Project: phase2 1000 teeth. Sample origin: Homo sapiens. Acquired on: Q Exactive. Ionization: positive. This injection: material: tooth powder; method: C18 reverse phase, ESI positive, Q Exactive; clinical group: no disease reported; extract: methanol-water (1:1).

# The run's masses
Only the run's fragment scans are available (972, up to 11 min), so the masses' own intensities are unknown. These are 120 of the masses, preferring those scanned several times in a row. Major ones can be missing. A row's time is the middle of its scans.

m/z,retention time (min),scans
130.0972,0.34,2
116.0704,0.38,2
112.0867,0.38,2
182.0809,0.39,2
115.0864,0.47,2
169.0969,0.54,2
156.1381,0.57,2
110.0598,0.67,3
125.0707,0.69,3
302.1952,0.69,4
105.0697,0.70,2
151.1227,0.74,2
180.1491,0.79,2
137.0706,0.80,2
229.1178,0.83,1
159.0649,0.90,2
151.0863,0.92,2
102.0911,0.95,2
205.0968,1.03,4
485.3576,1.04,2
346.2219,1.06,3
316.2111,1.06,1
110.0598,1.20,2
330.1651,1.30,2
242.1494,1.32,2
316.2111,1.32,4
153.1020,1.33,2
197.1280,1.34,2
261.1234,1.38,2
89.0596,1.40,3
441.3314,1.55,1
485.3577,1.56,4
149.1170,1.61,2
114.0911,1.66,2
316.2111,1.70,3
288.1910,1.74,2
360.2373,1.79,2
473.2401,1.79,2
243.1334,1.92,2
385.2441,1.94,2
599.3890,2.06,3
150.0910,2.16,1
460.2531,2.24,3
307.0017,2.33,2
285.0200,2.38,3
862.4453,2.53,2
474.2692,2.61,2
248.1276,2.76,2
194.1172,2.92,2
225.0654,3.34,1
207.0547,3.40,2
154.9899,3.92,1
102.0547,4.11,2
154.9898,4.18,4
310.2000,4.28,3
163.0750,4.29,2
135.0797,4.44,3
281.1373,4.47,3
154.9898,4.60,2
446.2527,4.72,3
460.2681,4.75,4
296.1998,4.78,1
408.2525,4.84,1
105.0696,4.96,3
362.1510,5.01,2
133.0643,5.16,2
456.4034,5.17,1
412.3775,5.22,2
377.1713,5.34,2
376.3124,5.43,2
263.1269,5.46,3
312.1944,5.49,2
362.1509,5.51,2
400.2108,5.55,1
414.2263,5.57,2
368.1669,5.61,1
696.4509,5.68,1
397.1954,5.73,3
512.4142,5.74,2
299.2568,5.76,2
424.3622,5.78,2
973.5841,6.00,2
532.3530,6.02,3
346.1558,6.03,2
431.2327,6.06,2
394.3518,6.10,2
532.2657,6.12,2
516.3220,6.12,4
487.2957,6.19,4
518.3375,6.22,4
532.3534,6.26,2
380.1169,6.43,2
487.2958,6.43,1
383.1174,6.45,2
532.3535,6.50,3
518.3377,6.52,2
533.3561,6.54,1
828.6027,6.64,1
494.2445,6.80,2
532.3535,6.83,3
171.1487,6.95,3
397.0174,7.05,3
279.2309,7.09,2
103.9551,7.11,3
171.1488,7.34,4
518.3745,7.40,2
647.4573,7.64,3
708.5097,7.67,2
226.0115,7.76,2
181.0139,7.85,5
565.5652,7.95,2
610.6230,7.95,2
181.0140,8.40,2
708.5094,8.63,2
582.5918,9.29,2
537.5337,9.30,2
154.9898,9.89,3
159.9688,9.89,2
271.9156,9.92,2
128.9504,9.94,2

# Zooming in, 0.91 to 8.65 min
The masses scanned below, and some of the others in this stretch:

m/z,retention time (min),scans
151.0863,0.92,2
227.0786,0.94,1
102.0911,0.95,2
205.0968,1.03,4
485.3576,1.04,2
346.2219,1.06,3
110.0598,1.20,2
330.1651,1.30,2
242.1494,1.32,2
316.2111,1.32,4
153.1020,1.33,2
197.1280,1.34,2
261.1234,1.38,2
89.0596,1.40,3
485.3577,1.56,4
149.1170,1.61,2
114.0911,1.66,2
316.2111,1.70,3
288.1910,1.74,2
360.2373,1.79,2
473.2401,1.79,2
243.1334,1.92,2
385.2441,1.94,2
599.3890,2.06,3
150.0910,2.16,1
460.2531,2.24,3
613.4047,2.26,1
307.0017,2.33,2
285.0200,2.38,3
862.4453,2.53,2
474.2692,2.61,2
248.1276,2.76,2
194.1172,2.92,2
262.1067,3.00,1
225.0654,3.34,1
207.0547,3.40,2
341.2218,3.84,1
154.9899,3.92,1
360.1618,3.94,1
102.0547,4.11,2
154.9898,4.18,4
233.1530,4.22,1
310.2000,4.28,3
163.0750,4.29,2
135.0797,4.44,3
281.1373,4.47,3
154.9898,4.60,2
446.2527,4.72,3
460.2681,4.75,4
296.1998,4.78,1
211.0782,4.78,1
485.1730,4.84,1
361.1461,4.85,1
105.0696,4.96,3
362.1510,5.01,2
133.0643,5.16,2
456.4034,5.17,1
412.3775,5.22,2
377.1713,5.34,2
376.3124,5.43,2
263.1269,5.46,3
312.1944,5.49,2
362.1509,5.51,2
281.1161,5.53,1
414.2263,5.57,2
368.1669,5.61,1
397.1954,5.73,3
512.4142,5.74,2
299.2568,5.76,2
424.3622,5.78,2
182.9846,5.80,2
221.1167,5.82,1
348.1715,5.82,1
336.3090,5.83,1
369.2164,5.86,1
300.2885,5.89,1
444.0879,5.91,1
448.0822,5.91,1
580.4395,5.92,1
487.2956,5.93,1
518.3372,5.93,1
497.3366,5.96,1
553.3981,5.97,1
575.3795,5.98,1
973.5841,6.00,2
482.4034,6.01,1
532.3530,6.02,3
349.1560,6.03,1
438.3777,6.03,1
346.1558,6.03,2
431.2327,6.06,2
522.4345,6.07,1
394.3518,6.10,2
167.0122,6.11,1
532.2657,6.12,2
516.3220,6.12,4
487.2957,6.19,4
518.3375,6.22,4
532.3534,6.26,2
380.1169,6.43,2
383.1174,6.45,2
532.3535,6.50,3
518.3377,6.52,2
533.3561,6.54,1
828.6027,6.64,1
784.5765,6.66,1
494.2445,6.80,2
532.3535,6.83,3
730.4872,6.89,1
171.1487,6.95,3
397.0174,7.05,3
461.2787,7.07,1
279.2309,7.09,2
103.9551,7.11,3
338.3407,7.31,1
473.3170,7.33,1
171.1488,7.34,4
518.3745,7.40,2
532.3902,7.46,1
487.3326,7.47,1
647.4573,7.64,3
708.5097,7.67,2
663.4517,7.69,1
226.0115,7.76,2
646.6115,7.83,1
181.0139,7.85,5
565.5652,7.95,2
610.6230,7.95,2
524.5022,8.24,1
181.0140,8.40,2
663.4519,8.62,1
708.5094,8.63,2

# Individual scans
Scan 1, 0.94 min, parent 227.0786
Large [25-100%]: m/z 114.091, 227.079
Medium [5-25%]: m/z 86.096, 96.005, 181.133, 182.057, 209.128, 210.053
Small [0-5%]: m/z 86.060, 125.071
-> The ion is C11H12N2NaO2+.

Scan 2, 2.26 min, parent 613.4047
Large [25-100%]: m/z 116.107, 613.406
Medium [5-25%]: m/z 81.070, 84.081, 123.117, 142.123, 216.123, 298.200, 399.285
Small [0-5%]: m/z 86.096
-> C32H57N2O9+; most likely C32H56N2O9 as [M+H]+. No structure assigned. (p = 0.77).
Peak assignments: m/z 613.406 precursor; m/z 399.285 C21H39N2O5+; m/z 298.200 C16H28NO4+; m/z 216.123 C10H18NO4+; m/z 142.123 C8H16NO+; m/z 123.117 C9H15+; m/z 116.107 C6H14NO+; m/z 86.096 C5H12N+; m/z 84.081 C5H10N+; m/z 81.070 C6H9+

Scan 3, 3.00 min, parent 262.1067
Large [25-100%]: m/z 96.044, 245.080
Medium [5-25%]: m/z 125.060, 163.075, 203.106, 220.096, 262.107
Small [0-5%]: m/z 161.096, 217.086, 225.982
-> The ion is C14H16NO4+. (p = 1.00).
Peak assignments: m/z 262.107 precursor; m/z 245.080 C14H13O4+ (loss of NH3); m/z 220.096 C12H14NO3+ (loss of C2H2O); m/z 203.106 C13H15O2+ (loss of CHNO2); m/z 163.075 C10H11O2+ (loss of C4H5NO2); m/z 125.060 C7H9O2+; m/z 96.044 C5H6NO+

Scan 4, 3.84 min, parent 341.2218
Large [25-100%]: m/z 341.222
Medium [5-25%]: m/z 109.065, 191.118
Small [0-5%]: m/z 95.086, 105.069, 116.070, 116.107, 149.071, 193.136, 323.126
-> The ion is C21H29N2O2+. (p = 0.93).
Peak assignments: m/z 341.222 precursor; m/z 191.118 C11H15N2O+; m/z 149.071 C8H9N2O+; m/z 116.107 C6H14NO+; m/z 116.070 C5H10NO2+; m/z 109.065 C7H9O+; m/z 105.069 C8H9+; m/z 95.086 C7H11+

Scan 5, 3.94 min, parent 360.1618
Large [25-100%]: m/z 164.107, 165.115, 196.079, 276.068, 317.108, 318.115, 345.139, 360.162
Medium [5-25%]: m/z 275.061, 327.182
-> Best ion formula, uncertain: C20H26NO3S+. (p = 0.80).
Peak assignments: m/z 360.162 precursor; m/z 345.139 C19H23NO3S+•; m/z 327.182 C20H25NO3+•; m/z 318.115 C17H20NO3S+ (loss of C3H6); m/z 317.108 C17H19NO3S+•; m/z 276.068 C14H14NO3S+ (loss of C6H12); m/z 275.061 C14H13NO3S+•; m/z 196.079 C10H14NOS+; m/z 165.115 C10H15NO+•; m/z 164.107 C10H14NO+

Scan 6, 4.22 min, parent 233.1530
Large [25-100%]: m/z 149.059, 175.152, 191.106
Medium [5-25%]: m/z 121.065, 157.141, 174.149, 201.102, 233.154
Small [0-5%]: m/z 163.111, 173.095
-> Best ion formula, uncertain: C15H21O2+. This spectrum alone may not be enough to confirm it. (p = 0.84).
Peak assignments: m/z 233.154 precursor; m/z 191.106 C12H15O2+ (loss of C3H6); m/z 173.095 C12H13O+ (loss of C3H8O); m/z 163.111 C11H15O+ (loss of C4H6O); m/z 149.059 C9H9O2+ (loss of C6H12); m/z 121.065 C8H9O+

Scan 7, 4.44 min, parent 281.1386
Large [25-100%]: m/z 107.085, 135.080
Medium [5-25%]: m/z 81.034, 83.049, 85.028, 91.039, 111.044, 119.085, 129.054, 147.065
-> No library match. Ranked ion formulas (unconfirmed): C15H21O5+, score 0.39; C16H17N4O+, score 0.15. Losses from the precursor: C6H10O4 to 135.080. Fragments with one fitting formula: 147.065 C6H11O4+, 135.080 C9H11O+, 129.054 C6H9O3+, 119.085 C9H11+, 111.044 C6H7O2+, 107.085 C8H11+, 91.039 C3H7O3+, 85.028 C4H5O2+, 83.049 C5H7O+, 81.034 C5H5O+.

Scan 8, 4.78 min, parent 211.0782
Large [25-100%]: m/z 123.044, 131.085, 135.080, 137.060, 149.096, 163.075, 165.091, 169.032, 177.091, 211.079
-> The ion is C11H15O2S+. (p = 1.00).
Peak assignments: m/z 211.079 precursor; m/z 177.091 C11H13O2+ (loss of H2S); m/z 169.032 C8H9O2S+ (loss of C3H6); m/z 165.091 C10H13O2+ (loss of CH2S); m/z 163.075 C10H11O2+ (loss of CH4S); m/z 149.096 C10H13O+ (loss of CH2OS); m/z 137.060 C8H9O2+ (loss of C3H6S); m/z 135.080 C9H11O+ (loss of C2H4OS); m/z 131.085 C10H11+ (loss of CH4O2S); m/z 123.044 C7H7O2+ (loss of C4H8S)

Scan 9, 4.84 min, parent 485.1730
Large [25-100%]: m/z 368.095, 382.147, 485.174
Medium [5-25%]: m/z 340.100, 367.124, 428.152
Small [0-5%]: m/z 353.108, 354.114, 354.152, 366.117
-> C25H29N2O6S+; most likely C25H28N2O6S as [M+H]+. No structure assigned. (p = 0.98). Likely class: Carboxylic acids and derivatives.
Peak assignments: m/z 485.174 precursor; m/z 428.152 C23H26NO5S+ (loss of C2H3NO); m/z 382.147 C22H24NO3S+; m/z 368.095 C20H18NO4S+; m/z 366.117 C21H20NO3S+; m/z 340.100 C19H18NO3S+

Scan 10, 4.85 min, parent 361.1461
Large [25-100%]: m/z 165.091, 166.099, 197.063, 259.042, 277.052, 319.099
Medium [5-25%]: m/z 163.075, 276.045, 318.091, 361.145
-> Precursor ion composition C20H25O4S+; no structure assigned.
Peak assignments: m/z 361.145 precursor; m/z 319.099 C17H19O4S+ (loss of C3H6); m/z 318.091 C17H18O4S+•; m/z 277.052 C14H13O4S+ (loss of C6H12); m/z 276.045 C14H12O4S+•; m/z 259.042 C14H11O3S+; m/z 197.063 C10H13O2S+; m/z 166.099 C10H14O2+•; m/z 165.091 C10H13O2+; m/z 163.075 C10H11O2+

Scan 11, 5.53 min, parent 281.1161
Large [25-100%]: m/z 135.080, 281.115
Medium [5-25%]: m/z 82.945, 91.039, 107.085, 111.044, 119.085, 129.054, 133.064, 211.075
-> Best ion formula, uncertain: C18H17O3+. (p = 0.80).
Peak assignments: m/z 281.115 precursor; m/z 211.075 C14H11O2+ (loss of C4H6O); m/z 135.080 C9H11O+; m/z 133.064 C9H9O+; m/z 129.054 C6H9O3+; m/z 119.085 C9H11+; m/z 111.044 C6H7O2+; m/z 107.085 C8H11+; m/z 91.039 C3H7O3+

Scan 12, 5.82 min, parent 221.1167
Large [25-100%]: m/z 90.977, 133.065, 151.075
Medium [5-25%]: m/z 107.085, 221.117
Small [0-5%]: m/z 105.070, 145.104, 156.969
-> C13H17O3+; most likely C13H16O3 as [M+H]+. No structure assigned. (p = 0.81). Likely class: Benzene and substituted derivatives.
Ranked candidates for C13H16O3 [M+H]+: Cc1cc(C)cc(C(=O)OCC=CCO)c1 (in silico): 0.05; Cc1ccc(C(=O)OCC=CCO)c(C)c1 (in silico): 0.05; Cc1cccc(C(=O)OCC=CCO)c1C (in silico): 0.04; something else: 0.86
Peak assignments: m/z 221.117 precursor; m/z 151.075 C9H11O2+ (loss of C4H6O); m/z 133.065 C9H9O+ (loss of C4H8O2); m/z 107.085 C8H11+

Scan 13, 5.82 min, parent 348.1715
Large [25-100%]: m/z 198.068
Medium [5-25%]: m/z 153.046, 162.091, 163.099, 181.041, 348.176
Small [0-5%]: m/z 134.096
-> C20H27ClNO2+; most likely C20H26ClNO2 as [M+H]+. No structure assigned. (p = 0.76).
Peak assignments: m/z 348.176 precursor; m/z 198.068 C10H13ClNO+; m/z 181.041 C10H10ClO+; m/z 163.099 C10H13NO+•; m/z 162.091 C10H12NO+; m/z 153.046 C9H10Cl+

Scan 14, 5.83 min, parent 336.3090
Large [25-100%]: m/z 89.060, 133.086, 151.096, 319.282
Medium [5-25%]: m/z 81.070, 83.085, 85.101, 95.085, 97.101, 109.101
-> Likely Triethylene Glycol Monododecyl Ether, CCCCCCCCCCCCOCCOCCOCCO or a close isomer (C18H38O4, [M+NH4]+). (p = 0.70). Likely class: Organooxygen compounds.
Peak assignments: m/z 151.096 C6H15O4+; m/z 109.101 C8H13+; m/z 97.101 C7H13+; m/z 95.085 C7H11+; m/z 85.101 C6H13+; m/z 83.085 C6H11+; m/z 81.070 C6H9+

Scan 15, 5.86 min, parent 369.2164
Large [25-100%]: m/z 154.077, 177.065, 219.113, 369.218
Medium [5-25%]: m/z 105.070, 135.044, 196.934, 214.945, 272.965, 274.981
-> C22H29N2O3+; most likely C22H28N2O3 as [M+H]+. No structure assigned. (p = 0.83).
Peak assignments: m/z 369.218 precursor; m/z 219.113 C12H15N2O2+; m/z 177.065 C9H9N2O2+; m/z 154.077 C12H10+•; m/z 135.044 C8H7O2+; m/z 105.070 C8H9+

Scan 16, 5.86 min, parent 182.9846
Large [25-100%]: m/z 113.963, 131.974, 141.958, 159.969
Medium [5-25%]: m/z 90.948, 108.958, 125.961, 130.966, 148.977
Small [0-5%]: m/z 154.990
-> Reads as inorganic or metal-containing ion. (p = 0.80)

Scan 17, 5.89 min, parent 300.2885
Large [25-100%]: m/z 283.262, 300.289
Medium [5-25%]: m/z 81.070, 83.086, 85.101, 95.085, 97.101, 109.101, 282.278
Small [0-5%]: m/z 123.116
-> Likely Palmitoylethanolamide, CCCCCCCCCCCCCCCC(=O)NCCO or a close isomer (C18H37NO2, [M+H]+). (p = 0.76). Likely class: Organonitrogen compounds.
Peak assignments: m/z 300.289 precursor; m/z 283.262 C18H35O2+ (loss of NH3); m/z 282.278 C18H36NO+ (loss of H2O); m/z 123.116 C9H15+; m/z 109.101 C8H13+; m/z 97.101 C7H13+; m/z 95.085 C7H11+; m/z 85.101 C6H13+; m/z 83.086 C6H11+; m/z 81.070 C6H9+

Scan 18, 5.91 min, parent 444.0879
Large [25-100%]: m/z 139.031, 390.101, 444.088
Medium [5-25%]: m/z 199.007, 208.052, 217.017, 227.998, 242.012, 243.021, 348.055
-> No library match. No confident formula.

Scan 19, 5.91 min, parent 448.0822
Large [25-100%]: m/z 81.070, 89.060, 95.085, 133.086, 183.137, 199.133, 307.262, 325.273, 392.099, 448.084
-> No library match. No confident formula. Fragments with one fitting formula: 133.086 C6H13O3+, 95.085 C7H11+, 89.060 C4H9O2+, 81.070 C6H9+.

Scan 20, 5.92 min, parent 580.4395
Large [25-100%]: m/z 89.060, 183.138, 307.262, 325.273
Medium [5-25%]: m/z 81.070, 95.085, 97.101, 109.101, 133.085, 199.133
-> C30H62NO9+; most likely C30H58O9 as [M+NH4]+. No structure assigned. (p = 0.96).
Ranked candidates for C30H58O9 [M+NH4]+: CCCCCCC(O)CC=CCCCCCCCC(=O)OCCOCCOCCOCCOCCOCCO (in silico): 0.09; CCCCCCCCC1OC1CCCCCCCC(=O)OCCOCCOCCOCCOCCOCCO (in silico): 0.03; something else: 0.88
Peak assignments: m/z 307.262 C20H35O2+; m/z 199.133 C11H19O3+; m/z 183.138 C11H19O2+; m/z 133.085 C6H13O3+; m/z 109.101 C8H13+; m/z 97.101 C7H13+; m/z 95.085 C7H11+; m/z 89.060 C4H9O2+; m/z 81.070 C6H9+

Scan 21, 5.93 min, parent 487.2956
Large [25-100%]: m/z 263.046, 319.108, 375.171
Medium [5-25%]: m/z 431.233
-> [M+H]+ of C29H43O4P; best candidate, uncertain: CC(C)(C)c1cc2c(c(C(C)(C)C)c1)OP(=O)(O)Oc1c(cc(C(C)(C)C)cc1C(C)(C)C)C2. (p = 0.54). Likely class: Organic phosphoric acids and derivatives.
Ranked candidates for C29H43O4P [M+H]+: CC(C)(C)c1cc2c(c(C(C)(C)C)c1)OP(=O)(O)Oc1c(cc(C(C)(C)C)cc1C(C)(C)C)C2: 0.54; CC(C)(C)c1ccc2c(C(C)(C)C)c1Cc1c(C(C)(C)C)ccc(c1C(C)(C)C)OP(=O)(O)O2: 0.04; COP1(=O)Oc2c(cc(C(C)(C)C)cc2C(C)(C)C)-c2cc(C(C)(C)C)cc(C(C)(C)C)c2O1: 0.04; CC(C)(C)c1cc2c(c(C(C)(C)C)c1)Cc1c(cc(C(C)(C)C)cc1C(C)(C)C)OP(=O)(O)O2: 0.04; something else: 0.34
Peak assignments: m/z 431.233 C25H36O4P+ (loss of C4H8); m/z 375.171 C21H28O4P+; m/z 319.108 C17H20O4P+; m/z 263.046 C13H12O4P+

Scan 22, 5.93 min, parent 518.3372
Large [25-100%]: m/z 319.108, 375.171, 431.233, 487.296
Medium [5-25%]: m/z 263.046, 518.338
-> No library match. Ranked ion formulas (unconfirmed): C30H49NO4P+, score 0.19. Losses from the precursor: CH5N to 487.296.

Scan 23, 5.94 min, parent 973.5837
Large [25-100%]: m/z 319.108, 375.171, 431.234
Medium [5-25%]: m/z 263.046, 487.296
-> Appears at about the same time as scan 21, and together they fit one molecule, C29H43O4P, as [M+H]+ there and [2M+H]+ here. So this ion is probably C58H87O8P2+.
Peak assignments: m/z 487.296 C29H44O4P+; m/z 431.234 C25H36O4P+; m/z 375.171 C21H28O4P+; m/z 319.108 C17H20O4P+; m/z 263.046 C13H12O4P+

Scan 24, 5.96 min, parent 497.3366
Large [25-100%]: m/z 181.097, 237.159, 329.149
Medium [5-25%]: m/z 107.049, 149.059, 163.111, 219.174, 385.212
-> Level 3: related to the [M+H]+ ion of Antioxidant 1024, CC(C)(C)c1cc(CCC(=O)NNC(=O)CCc2cc(C(C)(C)C)c(O)c(C(C)(C)C)c2)cc(C(C)(C)C)c1O, with -C4H8 (-56.0626 Da). That gives C30H44N2O4 ([M+H]+). Treat the relationship as a lead only.
Peak assignments: m/z 385.212 C22H29N2O4+; m/z 329.149 C18H21N2O4+; m/z 237.159 C13H21N2O2+; m/z 219.174 C15H23O+; m/z 181.097 C9H13N2O2+; m/z 163.111 C11H15O+; m/z 149.059 C9H9O2+; m/z 107.049 C7H7O+

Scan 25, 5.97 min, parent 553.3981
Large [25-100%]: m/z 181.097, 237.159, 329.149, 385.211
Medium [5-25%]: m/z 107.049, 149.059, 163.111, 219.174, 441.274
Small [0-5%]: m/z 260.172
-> C34H52N2O4, seen as [M+H]+. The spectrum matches Antioxidant 1024, CC(C)(C)c1cc(CCC(=O)NNC(=O)CCc2cc(C(C)(C)C)c(O)c(C(C)(C)C)c2)cc(C(C)(C)C)c1O (MSI level 2).
Peak assignments: m/z 441.274 C26H37N2O4+; m/z 385.211 C22H29N2O4+; m/z 329.149 C18H21N2O4+; m/z 237.159 C13H21N2O2+; m/z 219.174 C15H23O+ (*Cc1cc(C(C)(C)C)c(O)c(C(C)(C)C)c1); m/z 181.097 C9H13N2O2+; m/z 163.111 C11H15O+; m/z 149.059 C9H9O2+

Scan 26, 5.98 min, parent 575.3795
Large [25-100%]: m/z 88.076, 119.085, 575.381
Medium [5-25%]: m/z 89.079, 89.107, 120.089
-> Elutes with scan 25, and the two masses fit one molecule, C34H52N2O4, as [M+H]+ there and [M+Na]+ here. Likely Antioxidant 1024, CC(C)(C)c1cc(CCC(=O)NNC(=O)CCc2cc(C(C)(C)C)c(O)c(C(C)(C)C)c2)cc(C(C)(C)C)c1O (C34H52N2O4, [M+Na]+). (p = 0.87). Likely class: Benzene and substituted derivatives. This ion alone may not settle the call.
Peak assignments: m/z 575.381 precursor; m/z 119.085 C9H11+; m/z 89.107 C4H13N2+; m/z 88.076 C4H10NO+

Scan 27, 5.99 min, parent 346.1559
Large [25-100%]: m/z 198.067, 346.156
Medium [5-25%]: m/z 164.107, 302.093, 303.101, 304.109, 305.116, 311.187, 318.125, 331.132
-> C20H25ClNO2+; most likely C20H24ClNO2 as [M+H]+. No structure assigned. (p = 0.81).
Ranked candidates for C20H24ClNO2 [M+H]+: CC1=CC(=O)C(C(C)C)=CC1=Nc1cc(C(C)C)c(O)c(Cl)c1C (in silico): 0.11; something else: 0.89
Peak assignments: m/z 346.156 precursor; m/z 331.132 C19H22ClNO2+•; m/z 318.125 C18H21ClNO2+ (loss of C2H4); m/z 311.187 C20H25NO2+•; m/z 305.116 C17H20ClNO2+•; m/z 304.109 C17H19ClNO2+ (loss of C3H6); m/z 303.101 C17H18ClNO2+•; m/z 302.093 C17H17ClNO2+ (loss of C3H8); m/z 198.067 C10H13ClNO+; m/z 164.107 C10H14NO+

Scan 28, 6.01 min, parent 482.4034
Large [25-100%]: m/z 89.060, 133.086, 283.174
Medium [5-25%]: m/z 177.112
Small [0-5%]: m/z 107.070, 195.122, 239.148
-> C25H56NO7+; most likely C25H52O7 as [M+NH4]+. No structure assigned. (p = 0.89). Likely class: Organooxygen compounds.
Ranked candidates for C25H52O7 [M+NH4]+: CCCCCCCCCCCCCOCCOCCOCCOCCOCCOCCO: 0.27; CCCCCCCCCCCC(C)OCCOCCOCCOCCOCCOCCO (in silico): 0.08; something else: 0.65
Peak assignments: m/z 283.174 C12H27O7+; m/z 239.148 C10H23O6+; m/z 195.122 C8H19O5+

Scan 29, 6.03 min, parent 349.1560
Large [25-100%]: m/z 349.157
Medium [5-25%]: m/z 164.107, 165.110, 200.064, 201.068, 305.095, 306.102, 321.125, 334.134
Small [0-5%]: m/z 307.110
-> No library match. No confident formula. Losses from the precursor: C2H4 to 321.125, C3H6 to 307.110. Fragments with one fitting formula: 164.107 C10H14NO+.

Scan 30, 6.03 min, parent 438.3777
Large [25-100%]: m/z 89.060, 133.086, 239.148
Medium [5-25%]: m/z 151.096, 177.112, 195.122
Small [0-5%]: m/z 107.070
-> C23H52NO6+; most likely C23H48O6 as [M+NH4]+. No structure assigned. (p = 0.89). Likely class: Organooxygen compounds.
Ranked candidates for C23H48O6 [M+NH4]+: 2-[2-[2-[2-(2-tridecoxyethoxy)ethoxy]ethoxy]ethoxy]ethanol, CCCCCCCCCCCCCOCCOCCOCCOCCOCCO: 0.20; CCCCCCCCCCCC(C)OCCOCCOCCOCCOCCO (in silico): 0.11; something else: 0.69
Peak assignments: m/z 239.148 C10H23O6+; m/z 195.122 C8H19O5+; m/z 151.096 C6H15O4+

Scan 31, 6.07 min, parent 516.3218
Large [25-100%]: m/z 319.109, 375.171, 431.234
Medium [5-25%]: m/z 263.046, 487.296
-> Best ion formula, uncertain: C32H42N3O3+. A better scan would help confirm this.

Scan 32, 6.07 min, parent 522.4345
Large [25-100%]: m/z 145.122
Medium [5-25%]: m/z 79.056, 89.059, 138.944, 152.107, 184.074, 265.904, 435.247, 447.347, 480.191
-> C28H60NO7+; most likely C28H56O7 as [M+NH4]+. No structure assigned. A better scan would help confirm this. (p = 0.92).
Peak assignments: m/z 152.107 C9H14NO+; m/z 145.122 C8H17O2+

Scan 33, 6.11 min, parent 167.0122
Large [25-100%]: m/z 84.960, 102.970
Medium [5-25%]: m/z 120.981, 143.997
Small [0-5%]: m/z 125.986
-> Reads as inorganic or metal-containing ion. (p = 0.80)

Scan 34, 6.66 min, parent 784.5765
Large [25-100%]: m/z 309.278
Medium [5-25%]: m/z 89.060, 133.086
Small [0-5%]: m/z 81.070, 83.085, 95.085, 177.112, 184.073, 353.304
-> C40H82NO13+; most likely C40H78O13 as [M+NH4]+. No structure assigned. (p = 0.98).
Ranked candidates for C40H78O13 [M+NH4]+: CCCCCCCCC=CCCCCCCCC(=O)OCCOCCOCCOCCOCCOCCOCCOCCOCCOCCOCCO (in silico): 0.20; something else: 0.80
Peak assignments: m/z 309.278 C20H37O2+; m/z 133.086 C6H13O3+; m/z 89.060 C4H9O2+

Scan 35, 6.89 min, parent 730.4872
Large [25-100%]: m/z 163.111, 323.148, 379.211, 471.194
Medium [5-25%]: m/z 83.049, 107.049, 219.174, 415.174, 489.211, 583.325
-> C42H68NO9+; most likely C42H64O9 as [M+NH4]+. No structure assigned. (p = 0.91). Likely class: Benzene and substituted derivatives.
Ranked candidates for C42H64O9 [M+NH4]+: CCC(=O)OCC(CO)(COC(=O)CCc1cc(C(C)(C)C)c(O)c(C(C)(C)C)c1)COC(=O)CCc1cc(C(C)(C)C)c(O)c(C(C)(C)C)c1 (in silico): 0.12; CC(C)(C)c1cc(CCC(=O)OCC(CO)(COCC2CO2)COC(=O)CCc2cc(C(C)(C)C)c(O)c(C(C)(C)C)c2)cc(C(C)(C)C)c1O (in silico): 0.08; something else: 0.80
Peak assignments: m/z 489.211 C26H33O9+; m/z 415.174 C23H27O7+; m/z 379.211 C21H31O6+; m/z 323.148 C17H23O6+; m/z 219.174 C15H23O+; m/z 163.111 C11H15O+; m/z 107.049 C7H7O+; m/z 83.049 C5H7O+

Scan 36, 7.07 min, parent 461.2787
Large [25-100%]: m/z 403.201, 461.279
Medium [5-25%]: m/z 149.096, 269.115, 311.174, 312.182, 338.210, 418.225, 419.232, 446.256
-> C29H37N2O3+; most likely C29H36N2O3 as [M+H]+. No structure assigned. (p = 0.87).
Peak assignments: m/z 461.279 precursor; m/z 446.256 C28H34N2O3+•; m/z 419.232 C26H31N2O3+ (loss of C3H6); m/z 418.225 C26H30N2O3+•; m/z 403.201 C25H27N2O3+ (loss of C4H10); m/z 338.210 C22H28NO2+; m/z 312.182 C19H24N2O2+•; m/z 311.174 C19H23N2O2+; m/z 149.096 C10H13O+

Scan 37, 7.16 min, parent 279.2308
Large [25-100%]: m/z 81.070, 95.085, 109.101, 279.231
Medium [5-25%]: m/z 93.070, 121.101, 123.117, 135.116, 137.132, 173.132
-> [M+H]+ of FA 18:3, C18H30O2; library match, given at the level the spectrum supports. Belongs to fatty acid.
Peak assignments: m/z 279.231 precursor; m/z 137.132 C10H17+; m/z 135.116 C10H15+; m/z 123.117 C9H15+; m/z 121.101 C9H13+; m/z 109.101 C8H13+; m/z 95.085 C7H11+; m/z 93.070 C7H9+; m/z 81.070 C6H9+

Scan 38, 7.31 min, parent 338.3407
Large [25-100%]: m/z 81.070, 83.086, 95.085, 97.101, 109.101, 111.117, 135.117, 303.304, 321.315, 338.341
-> C22H44NO+; most likely C22H43NO as [M+H]+. No structure assigned. (p = 0.96). Likely class: Fatty Acyls.
Peak assignments: m/z 338.341 precursor; m/z 321.315 C22H41O+ (loss of NH3); m/z 303.304 C22H39+ (loss of H2O + NH3); m/z 135.117 C10H15+; m/z 111.117 C8H15+; m/z 109.101 C8H13+; m/z 97.101 C7H13+; m/z 95.085 C7H11+; m/z 83.086 C6H11+; m/z 81.070 C6H9+

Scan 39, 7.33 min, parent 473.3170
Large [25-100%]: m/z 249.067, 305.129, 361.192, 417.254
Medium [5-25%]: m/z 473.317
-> C29H46O3P+; most likely C29H45O3P as [M+H]+. No structure assigned. (p = 0.93). Likely class: Benzene and substituted derivatives.
Ranked candidates for C29H45O3P [M+H]+: CC(C)(C)c1ccc(OP(C)(=O)Oc2ccc(C(C)(C)C)cc2C(C)(C)C)c(C(C)(C)C)c1: 0.25; bis(2,4-ditert-butylphenyl) methyl phosphite, COP(Oc1ccc(C(C)(C)C)cc1C(C)(C)C)Oc1ccc(C(C)(C)C)cc1C(C)(C)C: 0.14; Cc1cc(C(C)(C)C)c(OP(O)Oc2ccc(C(C)(C)C)cc2C(C)(C)C)c(C(C)(C)C)c1: 0.11; something else: 0.50
Peak assignments: m/z 473.317 precursor; m/z 417.254 C25H38O3P+ (loss of C4H8); m/z 361.192 C21H30O3P+; m/z 305.129 C17H22O3P+; m/z 249.067 C13H14O3P+

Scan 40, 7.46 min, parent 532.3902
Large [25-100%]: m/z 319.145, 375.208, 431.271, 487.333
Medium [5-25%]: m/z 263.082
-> The ion is C32H55NO3P+. (p = 0.98). Likely class: Benzene and substituted derivatives.
Peak assignments: m/z 487.333 C30H48O3P+ (loss of C2H7N); m/z 431.271 C26H40O3P+; m/z 375.208 C22H32O3P+; m/z 319.145 C18H24O3P+; m/z 263.082 C14H16O3P+

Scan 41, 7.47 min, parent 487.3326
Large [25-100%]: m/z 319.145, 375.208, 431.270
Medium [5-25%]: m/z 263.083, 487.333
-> C30H48O3P+; most likely C30H47O3P as [M+H]+. No structure assigned. (p = 0.98). Likely class: Benzene and substituted derivatives.
Ranked candidates for C30H47O3P [M+H]+: CCP(=O)(Oc1ccc(C(C)(C)C)cc1C(C)(C)C)Oc1ccc(C(C)(C)C)cc1C(C)(C)C (in silico): 0.08; bis(2,4-ditert-butyl-6-methylphenyl) hydrogen phosphite, Cc1cc(C(C)(C)C)cc(C(C)(C)C)c1OP(O)Oc1c(C)cc(C(C)(C)C)cc1C(C)(C)C: 0.06; bis(2,4-ditert-butylphenyl) ethyl phosphite, CCOP(Oc1ccc(C(C)(C)C)cc1C(C)(C)C)Oc1ccc(C(C)(C)C)cc1C(C)(C)C: 0.04; bis(2,6-ditert-butyl-4-methylphenyl) hydrogen phosphite, Cc1cc(C(C)(C)C)c(OP(O)Oc2c(C(C)(C)C)cc(C)cc2C(C)(C)C)c(C(C)(C)C)c1: 0.04; something else: 0.78
Peak assignments: m/z 487.333 precursor; m/z 431.270 C26H40O3P+ (loss of C4H8); m/z 375.208 C22H32O3P+; m/z 319.145 C18H24O3P+; m/z 263.083 C14H16O3P+

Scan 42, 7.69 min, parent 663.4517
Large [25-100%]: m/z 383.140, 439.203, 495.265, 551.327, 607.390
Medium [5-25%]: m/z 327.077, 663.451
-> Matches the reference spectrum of Tris(2,4-di-tert-butylphenyl)phosphate. Formula C42H63O4P, ion [M+H]+, structure c1(C(C)(C)C)cc(C(C)(C)C)ccc1OP(=O)(Oc1ccc(C(C)(C)C)cc1C(C)(C)C)Oc1ccc(C(C)(C)C)cc1C(C)(C)C. Class: Organic phosphoric acids and derivatives.
Peak assignments: m/z 663.451 precursor; m/z 607.390 C38H56O4P+ (loss of C4H8); m/z 551.327 C34H48O4P+; m/z 495.265 C30H40O4P+; m/z 439.203 C26H32O4P+; m/z 383.140 C22H24O4P+

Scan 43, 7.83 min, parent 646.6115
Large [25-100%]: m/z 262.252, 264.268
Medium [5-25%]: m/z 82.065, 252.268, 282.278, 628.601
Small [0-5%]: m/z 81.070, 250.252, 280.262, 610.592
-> Lipid: Cer 18:1;O2/24:2 (C42H79NO3, [M+H]+).
Peak assignments: m/z 628.601 C42H78NO2+ (loss of H2O); m/z 282.278 C18H36NO+; m/z 264.268 C18H34N+; m/z 262.252 C18H32N+; m/z 252.268 C17H34N+; m/z 82.065 C5H8N+

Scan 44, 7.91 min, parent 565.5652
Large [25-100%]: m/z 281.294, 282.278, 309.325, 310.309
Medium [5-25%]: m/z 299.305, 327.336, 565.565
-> The ion is C36H73N2O2+. (p = 1.00). Likely class: Fatty Acyls.
Peak assignments: m/z 565.565 precursor; m/z 327.336 C20H43N2O+; m/z 310.309 C20H40NO+; m/z 309.325 C20H41N2+; m/z 299.305 C18H39N2O+; m/z 282.278 C18H36NO+; m/z 281.294 C18H37N2+

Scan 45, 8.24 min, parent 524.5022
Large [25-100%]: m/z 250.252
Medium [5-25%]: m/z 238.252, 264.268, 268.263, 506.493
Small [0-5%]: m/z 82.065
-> C33H66NO3+; most likely C33H65NO3 as [M+H]+. No structure assigned. (p = 0.97). Likely class: Sphingolipids.
Peak assignments: m/z 506.493 C33H64NO2+ (loss of H2O); m/z 268.263 C17H34NO+; m/z 264.268 C18H34N+; m/z 250.252 C17H32N+; m/z 238.252 C16H32N+; m/z 82.065 C5H8N+

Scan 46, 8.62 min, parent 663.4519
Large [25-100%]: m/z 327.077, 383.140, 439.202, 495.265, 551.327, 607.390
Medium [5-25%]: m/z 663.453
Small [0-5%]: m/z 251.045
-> Putatively Tris(2,4-di-tert-butylphenyl)phosphate (C42H63O4P, [M+H]+): CC(C)(C)c1ccc(OP(=O)(Oc2ccc(C(C)(C)C)cc2C(C)(C)C)Oc2ccc(C(C)(C)C)cc2C(C)(C)C)c(C(C)(C)C)c1. Compound class: Organic phosphoric acids and derivatives.
Peak assignments: m/z 663.453 precursor; m/z 607.390 C38H56O4P+ (loss of C4H8); m/z 551.327 C34H48O4P+; m/z 495.265 C30H40O4P+; m/z 439.202 C26H32O4P+; m/z 383.140 C22H24O4P+

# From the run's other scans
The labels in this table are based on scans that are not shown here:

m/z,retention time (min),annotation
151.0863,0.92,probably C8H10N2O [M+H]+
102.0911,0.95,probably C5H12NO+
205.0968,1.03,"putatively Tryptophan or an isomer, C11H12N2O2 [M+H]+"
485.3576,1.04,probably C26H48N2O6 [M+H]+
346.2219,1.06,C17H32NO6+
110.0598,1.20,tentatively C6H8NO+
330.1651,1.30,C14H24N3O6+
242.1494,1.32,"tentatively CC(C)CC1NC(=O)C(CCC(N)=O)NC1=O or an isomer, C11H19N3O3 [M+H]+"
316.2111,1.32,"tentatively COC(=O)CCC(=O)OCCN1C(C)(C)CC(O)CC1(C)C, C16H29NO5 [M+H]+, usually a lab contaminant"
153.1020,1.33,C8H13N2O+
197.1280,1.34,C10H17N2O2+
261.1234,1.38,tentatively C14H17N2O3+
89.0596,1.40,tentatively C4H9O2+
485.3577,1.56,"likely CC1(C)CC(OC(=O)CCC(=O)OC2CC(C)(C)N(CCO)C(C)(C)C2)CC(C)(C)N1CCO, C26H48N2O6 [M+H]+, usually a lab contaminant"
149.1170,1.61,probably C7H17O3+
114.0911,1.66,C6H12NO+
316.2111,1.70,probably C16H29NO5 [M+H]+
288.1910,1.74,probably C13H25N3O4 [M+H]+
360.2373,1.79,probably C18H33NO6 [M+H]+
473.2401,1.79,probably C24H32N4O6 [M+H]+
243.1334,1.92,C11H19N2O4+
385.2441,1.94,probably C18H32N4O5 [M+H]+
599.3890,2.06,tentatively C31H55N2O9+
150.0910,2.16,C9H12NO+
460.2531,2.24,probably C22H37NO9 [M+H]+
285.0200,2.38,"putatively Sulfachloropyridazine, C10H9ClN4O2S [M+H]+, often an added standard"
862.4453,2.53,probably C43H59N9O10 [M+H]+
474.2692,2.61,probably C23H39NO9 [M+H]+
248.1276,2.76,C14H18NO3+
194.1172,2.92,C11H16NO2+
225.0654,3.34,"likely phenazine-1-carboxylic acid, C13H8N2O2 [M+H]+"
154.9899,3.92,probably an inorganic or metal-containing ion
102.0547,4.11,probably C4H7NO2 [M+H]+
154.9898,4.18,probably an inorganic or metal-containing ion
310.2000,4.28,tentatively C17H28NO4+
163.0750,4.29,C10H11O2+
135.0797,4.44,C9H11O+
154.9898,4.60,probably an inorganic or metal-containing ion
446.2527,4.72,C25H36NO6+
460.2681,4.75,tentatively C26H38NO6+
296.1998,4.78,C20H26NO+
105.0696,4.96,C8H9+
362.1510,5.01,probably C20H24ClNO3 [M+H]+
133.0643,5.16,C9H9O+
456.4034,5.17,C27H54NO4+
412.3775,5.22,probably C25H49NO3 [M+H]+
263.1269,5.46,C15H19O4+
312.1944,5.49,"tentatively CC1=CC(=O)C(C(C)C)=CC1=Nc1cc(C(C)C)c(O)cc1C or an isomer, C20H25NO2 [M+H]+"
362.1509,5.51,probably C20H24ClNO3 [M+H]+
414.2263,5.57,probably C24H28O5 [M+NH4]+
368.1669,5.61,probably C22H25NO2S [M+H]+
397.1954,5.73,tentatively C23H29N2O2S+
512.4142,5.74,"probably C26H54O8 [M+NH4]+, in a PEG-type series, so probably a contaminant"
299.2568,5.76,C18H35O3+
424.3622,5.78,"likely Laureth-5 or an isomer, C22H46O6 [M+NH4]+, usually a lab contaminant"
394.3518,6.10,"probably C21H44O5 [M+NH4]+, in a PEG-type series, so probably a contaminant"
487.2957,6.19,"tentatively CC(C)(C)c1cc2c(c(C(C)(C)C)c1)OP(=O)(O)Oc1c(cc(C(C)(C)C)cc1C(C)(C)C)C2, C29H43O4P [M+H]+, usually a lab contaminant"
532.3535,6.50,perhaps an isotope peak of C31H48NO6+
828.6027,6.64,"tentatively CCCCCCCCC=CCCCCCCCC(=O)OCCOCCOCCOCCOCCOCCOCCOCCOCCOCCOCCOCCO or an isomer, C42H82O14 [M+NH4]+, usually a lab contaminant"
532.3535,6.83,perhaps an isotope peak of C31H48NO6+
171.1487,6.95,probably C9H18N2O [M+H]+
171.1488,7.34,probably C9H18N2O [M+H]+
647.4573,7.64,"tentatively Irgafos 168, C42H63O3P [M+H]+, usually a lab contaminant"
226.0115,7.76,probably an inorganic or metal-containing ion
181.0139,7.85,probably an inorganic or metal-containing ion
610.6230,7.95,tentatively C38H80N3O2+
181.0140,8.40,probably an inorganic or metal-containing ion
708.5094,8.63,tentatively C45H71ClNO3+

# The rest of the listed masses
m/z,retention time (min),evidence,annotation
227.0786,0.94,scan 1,probably C11H12N2NaO2+
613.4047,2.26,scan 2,probably C32H56N2O9 [M+H]+
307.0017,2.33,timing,"probably [M+Na]+ of the molecule that gives 285.0200 (putatively Sulfachloropyridazine), often an added standard"
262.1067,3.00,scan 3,C14H16NO4+
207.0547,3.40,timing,probably [M+H-H2O]+ of the molecule that gives 225.0654 (likely phenazine-1-carboxylic acid)
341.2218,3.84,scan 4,C21H29N2O2+
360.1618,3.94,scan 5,tentatively C20H26NO3S+
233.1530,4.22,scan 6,tentatively C15H21O2+
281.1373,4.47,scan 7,unassigned
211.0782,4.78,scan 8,C11H15O2S+
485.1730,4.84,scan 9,probably C25H28N2O6S [M+H]+
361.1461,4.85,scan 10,C20H25O4S+
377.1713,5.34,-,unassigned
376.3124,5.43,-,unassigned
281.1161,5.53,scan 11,tentatively C18H17O3+
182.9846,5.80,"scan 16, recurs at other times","probably an inorganic or metal-containing ion (perhaps background, or a peak's tail)"
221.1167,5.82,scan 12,probably C13H16O3 [M+H]+
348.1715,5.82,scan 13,probably C20H26ClNO2 [M+H]+
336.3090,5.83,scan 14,"likely Triethylene Glycol Monododecyl Ether or an isomer, C18H38O4 [M+NH4]+, usually a lab contaminant"
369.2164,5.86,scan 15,probably C22H28N2O3 [M+H]+
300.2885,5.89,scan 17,"likely Palmitoylethanolamide or an isomer, C18H37NO2 [M+H]+"
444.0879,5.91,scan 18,unassigned
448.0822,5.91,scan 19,unassigned
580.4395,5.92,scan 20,probably C30H58O9 [M+NH4]+
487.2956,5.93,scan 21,"tentatively CC(C)(C)c1cc2c(c(C(C)(C)C)c1)OP(=O)(O)Oc1c(cc(C(C)(C)C)cc1C(C)(C)C)C2, C29H43O4P [M+H]+, usually a lab contaminant"
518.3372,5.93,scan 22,unassigned
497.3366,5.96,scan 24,probably C30H44N2O4 [M+H]+
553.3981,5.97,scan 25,"putatively Antioxidant 1024, C34H52N2O4 [M+H]+, usually a lab contaminant"
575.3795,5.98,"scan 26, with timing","probably [M+Na]+ of the molecule that gives 553.3981 (putatively Antioxidant 1024), usually a lab contaminant"
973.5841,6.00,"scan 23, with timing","probably [2M+H]+ of the molecule that gives 487.2956 (C29H43O4P), usually a lab contaminant"
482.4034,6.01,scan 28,"probably C25H52O7 [M+NH4]+, in a PEG-type series, so probably a contaminant"
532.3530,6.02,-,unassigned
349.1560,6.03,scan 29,unassigned
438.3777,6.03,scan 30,"probably C23H48O6 [M+NH4]+, in a PEG-type series, so probably a contaminant"
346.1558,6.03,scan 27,probably C20H24ClNO2 [M+H]+
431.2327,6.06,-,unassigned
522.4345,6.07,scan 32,probably C28H56O7 [M+NH4]+
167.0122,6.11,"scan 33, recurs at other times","probably an inorganic or metal-containing ion (perhaps background, or a peak's tail)"
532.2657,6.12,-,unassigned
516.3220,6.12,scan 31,tentatively C32H42N3O3+
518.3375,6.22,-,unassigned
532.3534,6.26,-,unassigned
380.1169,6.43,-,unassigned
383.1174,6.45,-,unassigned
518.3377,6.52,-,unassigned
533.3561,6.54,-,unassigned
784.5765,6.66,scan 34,probably C40H78O13 [M+NH4]+
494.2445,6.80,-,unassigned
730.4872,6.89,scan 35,probably C42H64O9 [M+NH4]+
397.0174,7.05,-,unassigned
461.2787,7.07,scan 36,probably C29H36N2O3 [M+H]+
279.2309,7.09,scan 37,"putatively FA 18:3, C18H30O2 [M+H]+"
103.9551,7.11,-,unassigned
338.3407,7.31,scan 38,probably C22H43NO [M+H]+
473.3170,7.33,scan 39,probably C29H45O3P [M+H]+
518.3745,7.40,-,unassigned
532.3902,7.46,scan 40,C32H55NO3P+
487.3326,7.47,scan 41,probably C30H47O3P [M+H]+
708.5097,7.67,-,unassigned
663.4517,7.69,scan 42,"putatively Tris(2,4-di-tert-butylphenyl)phosphate, C42H63O4P [M+H]+, usually a lab contaminant"
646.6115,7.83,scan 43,"Cer 18:1;O2/24:2, C42H79NO3 [M+H]+"
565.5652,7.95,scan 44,C36H73N2O2+
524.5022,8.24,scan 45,probably C33H65NO3 [M+H]+
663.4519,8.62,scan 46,"putatively Tris(2,4-di-tert-butylphenyl)phosphate, C42H63O4P [M+H]+, usually a lab contaminant"

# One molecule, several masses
- At 2.38 min, 2 masses probably come from one molecule, putatively Sulfachloropyridazine (C10H9ClN4O2S), often an added standard: 285.0200 [M+H]+ and 307.0017 [M+Na]+.
- At 3.34 min, 2 masses probably come from one molecule, likely phenazine-1-carboxylic acid (C13H8N2O2): 225.0654 [M+H]+ and 207.0547 [M+H-H2O]+.
- At 5.93 min, 2 masses probably come from one molecule, tentatively CC(C)(C)c1cc2c(c(C(C)(C)C)c1)OP(=O)(O)Oc1c(cc(C(C)(C)C)cc1C(C)(C)C)C2 (C29H43O4P), usually a lab contaminant: 487.2956 [M+H]+ and 973.5841 [2M+H]+.
- At 5.97 min, 2 masses probably come from one molecule, putatively Antioxidant 1024 (C34H52N2O4), usually a lab contaminant: 553.3981 [M+H]+ and 575.3795 [M+Na]+.